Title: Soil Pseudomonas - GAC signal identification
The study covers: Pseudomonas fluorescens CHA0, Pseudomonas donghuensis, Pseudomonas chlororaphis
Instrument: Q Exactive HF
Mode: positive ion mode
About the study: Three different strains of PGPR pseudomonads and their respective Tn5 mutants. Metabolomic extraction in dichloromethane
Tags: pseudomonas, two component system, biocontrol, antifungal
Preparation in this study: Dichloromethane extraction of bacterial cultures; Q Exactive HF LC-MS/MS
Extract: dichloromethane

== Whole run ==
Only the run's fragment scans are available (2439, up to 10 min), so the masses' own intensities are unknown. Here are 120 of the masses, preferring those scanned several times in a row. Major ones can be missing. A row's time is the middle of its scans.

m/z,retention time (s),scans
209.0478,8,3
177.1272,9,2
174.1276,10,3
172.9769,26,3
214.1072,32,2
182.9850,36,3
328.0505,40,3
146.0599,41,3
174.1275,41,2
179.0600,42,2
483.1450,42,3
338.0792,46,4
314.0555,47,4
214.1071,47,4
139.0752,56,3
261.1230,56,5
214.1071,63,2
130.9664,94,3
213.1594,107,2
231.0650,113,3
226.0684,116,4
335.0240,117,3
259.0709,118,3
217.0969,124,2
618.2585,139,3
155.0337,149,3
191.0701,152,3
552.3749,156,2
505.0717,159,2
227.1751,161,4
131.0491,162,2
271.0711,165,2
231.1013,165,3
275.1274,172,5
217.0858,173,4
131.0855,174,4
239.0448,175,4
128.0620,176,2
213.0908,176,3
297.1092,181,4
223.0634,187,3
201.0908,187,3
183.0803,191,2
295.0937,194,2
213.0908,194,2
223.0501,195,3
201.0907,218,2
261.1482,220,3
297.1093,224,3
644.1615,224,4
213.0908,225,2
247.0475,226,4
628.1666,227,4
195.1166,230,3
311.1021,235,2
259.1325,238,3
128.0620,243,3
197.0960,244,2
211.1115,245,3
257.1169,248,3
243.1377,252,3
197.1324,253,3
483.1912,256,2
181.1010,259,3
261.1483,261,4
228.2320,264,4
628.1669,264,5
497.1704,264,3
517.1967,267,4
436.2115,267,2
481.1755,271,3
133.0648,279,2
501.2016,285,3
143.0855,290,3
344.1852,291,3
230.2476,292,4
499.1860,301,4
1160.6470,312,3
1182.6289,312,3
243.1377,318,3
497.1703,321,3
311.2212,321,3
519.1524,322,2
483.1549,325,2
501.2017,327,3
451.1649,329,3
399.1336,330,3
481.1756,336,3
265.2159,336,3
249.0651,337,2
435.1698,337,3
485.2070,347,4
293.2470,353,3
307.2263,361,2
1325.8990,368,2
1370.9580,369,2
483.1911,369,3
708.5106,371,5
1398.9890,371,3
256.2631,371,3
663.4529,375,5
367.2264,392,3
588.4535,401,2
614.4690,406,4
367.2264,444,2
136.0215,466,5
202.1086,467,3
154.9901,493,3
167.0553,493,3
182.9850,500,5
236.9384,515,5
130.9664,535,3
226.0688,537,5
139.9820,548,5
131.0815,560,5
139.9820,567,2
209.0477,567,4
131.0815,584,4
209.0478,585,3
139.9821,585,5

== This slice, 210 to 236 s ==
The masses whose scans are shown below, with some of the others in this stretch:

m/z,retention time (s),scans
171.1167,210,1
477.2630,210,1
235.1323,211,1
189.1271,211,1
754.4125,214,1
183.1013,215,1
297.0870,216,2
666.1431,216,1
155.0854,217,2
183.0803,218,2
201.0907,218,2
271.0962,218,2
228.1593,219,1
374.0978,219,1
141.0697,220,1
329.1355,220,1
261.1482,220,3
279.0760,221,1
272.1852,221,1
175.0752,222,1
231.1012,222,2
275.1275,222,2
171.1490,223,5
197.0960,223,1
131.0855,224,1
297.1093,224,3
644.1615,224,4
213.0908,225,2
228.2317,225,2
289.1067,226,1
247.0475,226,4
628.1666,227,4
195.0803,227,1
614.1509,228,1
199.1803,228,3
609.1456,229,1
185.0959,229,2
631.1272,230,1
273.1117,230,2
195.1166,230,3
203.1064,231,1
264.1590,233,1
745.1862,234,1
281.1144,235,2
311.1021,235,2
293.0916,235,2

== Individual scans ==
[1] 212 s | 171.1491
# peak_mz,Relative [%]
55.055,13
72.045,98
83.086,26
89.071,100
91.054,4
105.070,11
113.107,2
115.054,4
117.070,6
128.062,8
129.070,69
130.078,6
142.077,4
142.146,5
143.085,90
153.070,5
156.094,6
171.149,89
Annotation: Ion C9H19N2O+, likely [M+H]+ of C9H18N2O; structure open.
Peak assignments: 171.149 C9H19N2O+ (precursor); 89.071 C3H9N2O+; 83.086 C6H11+; 72.045 C3H6NO+; 55.055 C4H7+
Structure candidates for C9H18N2O [M+H]+, most likely first: 3-Cyclohexyl-1,1-dimethylurea, CN(C)C(=O)NC1CCCCC1, p=0.27; not listed, p=0.73

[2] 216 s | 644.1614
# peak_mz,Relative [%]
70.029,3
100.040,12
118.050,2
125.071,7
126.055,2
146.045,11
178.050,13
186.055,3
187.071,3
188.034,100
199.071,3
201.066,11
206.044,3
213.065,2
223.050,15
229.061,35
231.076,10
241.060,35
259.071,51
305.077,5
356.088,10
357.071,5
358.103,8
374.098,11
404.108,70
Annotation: Small ions: 146.045 C5H8NO4+, 125.071 C6H9N2O+, 100.040 C4H6NO2+. Formula: undetermined. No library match.

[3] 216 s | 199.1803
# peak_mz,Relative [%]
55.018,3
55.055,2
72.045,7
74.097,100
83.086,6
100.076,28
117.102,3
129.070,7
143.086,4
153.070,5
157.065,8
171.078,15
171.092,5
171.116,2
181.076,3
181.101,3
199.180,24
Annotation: Ion C11H23N2O+, likely [M+H]+ of C11H22N2O; structure open. Class: Organic carbonic acids and derivatives.
Peak assignments: 199.180 C11H23N2O+ (precursor); 100.076 C5H10NO+; 83.086 C6H11+; 74.097 C4H12N+; 72.045 C3H6NO+
Structure candidates for C11H22N2O [M+H]+, most likely first: 3-cyclohexyl-1,1-diethylurea, CCN(CC)C(=O)NC1CCCCC1, p=0.12; not listed, p=0.88

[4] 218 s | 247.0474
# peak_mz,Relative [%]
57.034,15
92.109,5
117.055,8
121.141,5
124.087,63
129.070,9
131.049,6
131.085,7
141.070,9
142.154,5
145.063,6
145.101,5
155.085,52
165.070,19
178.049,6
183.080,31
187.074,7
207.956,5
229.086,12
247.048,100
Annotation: Ion formula probably C13H8N2NaO2+. This ion alone may not settle the call.

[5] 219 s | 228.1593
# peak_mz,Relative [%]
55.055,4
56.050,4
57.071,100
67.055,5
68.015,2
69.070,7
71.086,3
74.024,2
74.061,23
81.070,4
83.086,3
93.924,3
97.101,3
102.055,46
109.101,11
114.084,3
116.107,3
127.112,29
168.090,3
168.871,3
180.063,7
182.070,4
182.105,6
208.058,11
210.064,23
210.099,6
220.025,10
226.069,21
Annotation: Ion C12H22NO3+, likely [M+H]+ of C12H21NO3; structure open. Class: Carboxylic acids and derivatives.
Peak assignments: 127.112 C8H15O+; 109.101 C8H13+; 102.055 C4H8NO2+; 81.070 C6H9+; 74.061 C3H8NO+; 69.070 C5H9+; 67.055 C5H7+; 57.071 C4H9+; 55.055 C4H7+

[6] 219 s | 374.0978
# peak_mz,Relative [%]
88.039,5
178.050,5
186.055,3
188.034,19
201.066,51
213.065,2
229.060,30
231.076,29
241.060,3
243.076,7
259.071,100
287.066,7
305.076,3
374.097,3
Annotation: Ion C17H16N3O7+, likely [M+H]+ of C17H15N3O7; structure open.
Peak assignments: 374.097 C17H16N3O7+ (precursor); 287.066 C14H11N2O5+; 259.071 C13H11N2O4+; 231.076 C12H11N2O3+; 229.060 C12H9N2O3+; 201.066 C11H9N2O2+; 188.034 C10H6NO3+; 178.050 C9H8NO3+; 88.039 C3H6NO2+

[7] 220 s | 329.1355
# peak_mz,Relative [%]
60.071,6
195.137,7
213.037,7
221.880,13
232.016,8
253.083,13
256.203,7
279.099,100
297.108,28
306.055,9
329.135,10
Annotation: Composition C17H22NaO5+; not identified further. This ion alone may not settle the call.
Peak assignments: 329.135 C17H22NaO5+ (precursor); 253.083 C14H14NaO3+

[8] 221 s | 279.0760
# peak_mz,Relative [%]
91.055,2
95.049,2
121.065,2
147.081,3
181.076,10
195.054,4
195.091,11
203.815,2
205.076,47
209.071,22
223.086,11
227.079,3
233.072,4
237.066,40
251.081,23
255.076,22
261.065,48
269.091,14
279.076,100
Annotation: Composition C16H11N2O3+; not identified further.
Peak assignments: 279.076 C16H11N2O3+ (precursor); 261.065 C16H9N2O2+; 237.066 C14H9N2O2+; 233.072 C15H9N2O+; 223.086 C14H11N2O+; 209.071 C13H9N2O+; 205.076 C14H9N2+; 195.091 C13H11N2+; 181.076 C12H9N2+

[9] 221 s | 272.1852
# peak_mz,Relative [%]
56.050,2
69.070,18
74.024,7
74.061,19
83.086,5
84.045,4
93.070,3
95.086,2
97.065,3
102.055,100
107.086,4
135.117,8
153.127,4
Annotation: C14H25NO4, seen as [M+H]+. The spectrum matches 3-hydroxy-C10-homoserine lactone, C1CC(NC(=O)CC(O)CCCCCCC)C(=O)O1 (MSI level 2). Class: Carboxylic acids and derivatives.
Peak assignments: 153.127 C10H17O+; 135.117 C10H15+; 107.086 C8H11+; 102.055 C4H8NO2+ (*NC1CCOC1=O); 97.065 C6H9O+; 95.086 C7H11+; 93.070 C7H9+; 84.045 C4H6NO+; 83.086 C6H11+; 74.061 C3H8NO+; 74.024 C2H4NO2+; 69.070 C5H9+; 56.050 C3H6N+

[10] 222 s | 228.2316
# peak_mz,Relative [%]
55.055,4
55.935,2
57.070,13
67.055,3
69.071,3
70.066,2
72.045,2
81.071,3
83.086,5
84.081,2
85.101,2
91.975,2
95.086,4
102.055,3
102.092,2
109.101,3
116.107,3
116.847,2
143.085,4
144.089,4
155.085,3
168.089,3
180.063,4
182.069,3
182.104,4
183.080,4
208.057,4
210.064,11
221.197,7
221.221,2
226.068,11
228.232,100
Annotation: Ion formula probably C14H30NO+. A better scan would help confirm this.

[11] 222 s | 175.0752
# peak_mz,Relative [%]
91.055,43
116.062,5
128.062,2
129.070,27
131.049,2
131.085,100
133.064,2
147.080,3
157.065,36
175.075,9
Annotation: Composition C11H11O2+; not identified further.
Peak assignments: 175.075 C11H11O2+ (precursor); 157.065 C11H9O+; 131.085 C10H11+; 129.070 C10H9+; 91.055 C7H7+

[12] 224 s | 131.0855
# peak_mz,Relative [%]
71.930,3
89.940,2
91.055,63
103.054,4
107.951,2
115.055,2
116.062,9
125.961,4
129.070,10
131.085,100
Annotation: Composition C10H11+; not identified further.
Peak assignments: 131.085 C10H11+ (precursor); 116.062 C9H8+•; 103.054 C8H7+; 91.055 C7H7+

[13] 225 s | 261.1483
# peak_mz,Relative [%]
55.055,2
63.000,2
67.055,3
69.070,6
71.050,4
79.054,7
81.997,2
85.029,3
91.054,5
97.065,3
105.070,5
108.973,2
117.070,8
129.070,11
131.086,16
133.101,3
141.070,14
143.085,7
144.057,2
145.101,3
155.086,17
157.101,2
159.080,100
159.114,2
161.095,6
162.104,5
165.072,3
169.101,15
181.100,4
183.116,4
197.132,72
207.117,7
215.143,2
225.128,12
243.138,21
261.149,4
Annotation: Composition C16H21O3+; not identified further.
Peak assignments: 261.149 C16H21O3+ (precursor); 243.138 C16H19O2+; 225.128 C16H17O+; 207.117 C16H15+; 197.132 C15H17+; 183.116 C14H15+; 169.101 C13H13+; 161.095 C11H13O+; 159.080 C11H11O+; 155.086 C12H11+; 143.085 C11H11+; 141.070 C11H9+; 131.086 C10H11+; 129.070 C10H9+; 117.070 C9H9+; 105.070 C8H9+; 91.054 C7H7+; 79.054 C6H7+; 71.050 C4H7O+; 69.070 C5H9+

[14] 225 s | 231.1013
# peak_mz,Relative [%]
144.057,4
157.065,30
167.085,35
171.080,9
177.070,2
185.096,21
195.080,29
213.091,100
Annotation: Composition C14H15O3+; not identified further.
Peak assignments: 213.091 C14H13O2+; 195.080 C14H11O+; 185.096 C13H13O+; 171.080 C12H11O+; 167.085 C13H11+; 157.065 C11H9O+

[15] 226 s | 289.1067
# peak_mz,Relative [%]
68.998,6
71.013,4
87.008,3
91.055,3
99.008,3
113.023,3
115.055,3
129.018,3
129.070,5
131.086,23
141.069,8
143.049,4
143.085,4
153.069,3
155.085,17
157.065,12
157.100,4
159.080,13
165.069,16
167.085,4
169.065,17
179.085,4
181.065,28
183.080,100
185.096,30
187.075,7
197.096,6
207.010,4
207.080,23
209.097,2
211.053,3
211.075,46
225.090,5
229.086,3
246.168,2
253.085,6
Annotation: Ion C16H17O5+, likely [M+H]+ of C16H16O5; structure open.
Peak assignments: 211.075 C14H11O2+; 207.080 C15H11O+; 197.096 C14H13O+; 187.075 C12H11O2+; 185.096 C13H13O+; 183.080 C13H11O+; 181.065 C13H9O+; 179.085 C14H11+; 169.065 C12H9O+; 165.069 C13H9+; 159.080 C11H11O+; 157.065 C11H9O+; 155.085 C12H11+; 143.049 C10H7O+; 141.069 C11H9+; 131.086 C10H11+; 129.070 C10H9+; 68.998 C3HO2+

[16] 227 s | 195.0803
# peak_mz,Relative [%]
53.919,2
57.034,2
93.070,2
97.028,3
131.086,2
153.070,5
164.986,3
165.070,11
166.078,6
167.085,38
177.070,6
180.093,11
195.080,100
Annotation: Composition C14H11O+; not identified further.
Peak assignments: 195.080 C14H11O+ (precursor); 177.070 C14H9+; 167.085 C13H11+; 166.078 C13H10+•; 165.070 C13H9+; 153.070 C12H9+; 57.034 C3H5O+

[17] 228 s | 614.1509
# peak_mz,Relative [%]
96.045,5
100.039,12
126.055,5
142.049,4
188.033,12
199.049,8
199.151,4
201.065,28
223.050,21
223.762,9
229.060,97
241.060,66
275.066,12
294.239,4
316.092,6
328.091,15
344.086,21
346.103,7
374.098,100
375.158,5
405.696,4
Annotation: Small ions: 126.055 C6H8NO2+, 100.039 C4H6NO2+. Formula: undetermined. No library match.

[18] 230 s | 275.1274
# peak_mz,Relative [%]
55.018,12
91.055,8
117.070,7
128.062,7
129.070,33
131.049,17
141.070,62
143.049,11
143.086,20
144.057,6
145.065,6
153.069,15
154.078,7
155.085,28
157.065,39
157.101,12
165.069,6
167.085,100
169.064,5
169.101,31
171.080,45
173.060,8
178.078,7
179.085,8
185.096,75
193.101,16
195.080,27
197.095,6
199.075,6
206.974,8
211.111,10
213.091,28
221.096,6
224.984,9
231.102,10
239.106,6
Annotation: Composition C16H19O4+; not identified further.
Peak assignments: 239.106 C16H15O2+; 231.102 C14H15O3+; 221.096 C16H13O+; 213.091 C14H13O2+; 211.111 C15H15O+; 199.075 C13H11O2+; 197.095 C14H13O+; 195.080 C14H11O+; 193.101 C15H13+; 185.096 C13H13O+; 179.085 C14H11+; 173.060 C11H9O2+; 171.080 C12H11O+; 169.101 C13H13+; 169.064 C12H9O+; 167.085 C13H11+; 165.069 C13H9+; 157.101 C12H13+; 157.065 C11H9O+; 155.085 C12H11+; 153.069 C12H9+; 145.065 C10H9O+; 143.086 C11H11+; 143.049 C10H7O+; 141.070 C11H9+; 131.049 C9H7O+; 129.070 C10H9+; 117.070 C9H9+; 91.055 C7H7+; 55.018 C3H3O+

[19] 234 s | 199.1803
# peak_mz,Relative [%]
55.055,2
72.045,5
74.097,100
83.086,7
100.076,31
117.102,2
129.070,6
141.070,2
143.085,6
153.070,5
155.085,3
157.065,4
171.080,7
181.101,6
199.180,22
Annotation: Tentatively 3-cyclohexyl-1,1-diethylurea, CCN(CC)C(=O)NC1CCCCC1 or a related isomer (C11H22N2O, [M+H]+). Class: Organic carbonic acids and derivatives.
Peak assignments: 199.180 C11H23N2O+ (precursor); 100.076 C5H10NO+; 83.086 C6H11+; 74.097 C4H12N+; 72.045 C3H6NO+
Structure candidates for C11H22N2O [M+H]+, most likely first: 3-cyclohexyl-1,1-diethylurea, CCN(CC)C(=O)NC1CCCCC1, p=0.27; not listed, p=0.73

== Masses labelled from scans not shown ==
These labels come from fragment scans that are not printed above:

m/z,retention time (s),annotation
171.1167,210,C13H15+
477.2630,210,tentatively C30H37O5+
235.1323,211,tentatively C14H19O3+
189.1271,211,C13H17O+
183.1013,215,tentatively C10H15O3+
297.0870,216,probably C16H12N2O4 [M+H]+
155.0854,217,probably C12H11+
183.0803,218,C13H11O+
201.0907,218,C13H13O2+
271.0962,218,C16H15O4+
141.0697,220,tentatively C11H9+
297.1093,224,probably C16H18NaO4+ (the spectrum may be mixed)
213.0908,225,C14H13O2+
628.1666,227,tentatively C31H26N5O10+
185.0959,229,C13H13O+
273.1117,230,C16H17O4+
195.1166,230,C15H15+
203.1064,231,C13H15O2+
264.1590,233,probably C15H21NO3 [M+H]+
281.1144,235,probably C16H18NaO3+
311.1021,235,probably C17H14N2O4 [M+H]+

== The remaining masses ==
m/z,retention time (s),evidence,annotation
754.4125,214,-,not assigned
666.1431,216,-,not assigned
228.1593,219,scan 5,probably C12H21NO3 [M+H]+
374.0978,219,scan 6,probably C17H15N3O7 [M+H]+
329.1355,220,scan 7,probably C17H22NaO5+
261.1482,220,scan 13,C16H21O3+
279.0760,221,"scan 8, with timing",probably [M+H-H2O]+ of the molecule that gives 297.0870 (C16H12N2O4)
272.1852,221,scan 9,"putatively 3-hydroxy-C10-homoserine lactone, C14H25NO4 [M+H]+"
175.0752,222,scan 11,C11H11O2+
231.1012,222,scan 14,C14H15O3+
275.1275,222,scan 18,C16H19O4+
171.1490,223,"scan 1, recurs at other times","probably C9H18N2O [M+H]+ (perhaps background, or a peak's tail)"
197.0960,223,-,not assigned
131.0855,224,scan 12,C10H11+
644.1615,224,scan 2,not assigned
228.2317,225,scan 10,tentatively C14H30NO+
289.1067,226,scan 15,probably C16H16O5 [M+H]+
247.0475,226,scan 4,tentatively C13H8N2NaO2+
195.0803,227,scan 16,C14H11O+
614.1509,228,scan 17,not assigned
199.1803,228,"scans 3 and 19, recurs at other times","tentatively 3-cyclohexyl-1,1-diethylurea or an isomer, C11H22N2O [M+H]+ (perhaps background, or a peak's tail)"
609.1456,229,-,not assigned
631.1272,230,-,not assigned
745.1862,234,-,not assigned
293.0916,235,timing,probably [M+H-H2O]+ of the molecule that gives 311.1021 (C17H14N2O4)

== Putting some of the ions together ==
- At 216 s, 2 masses probably come from one molecule, C16H12N2O4: 297.0870 [M+H]+ and 279.0760 [M+H-H2O]+.
- At 235 s, 2 masses probably come from one molecule, C17H14N2O4: 311.1021 [M+H]+ and 293.0916 [M+H-H2O]+.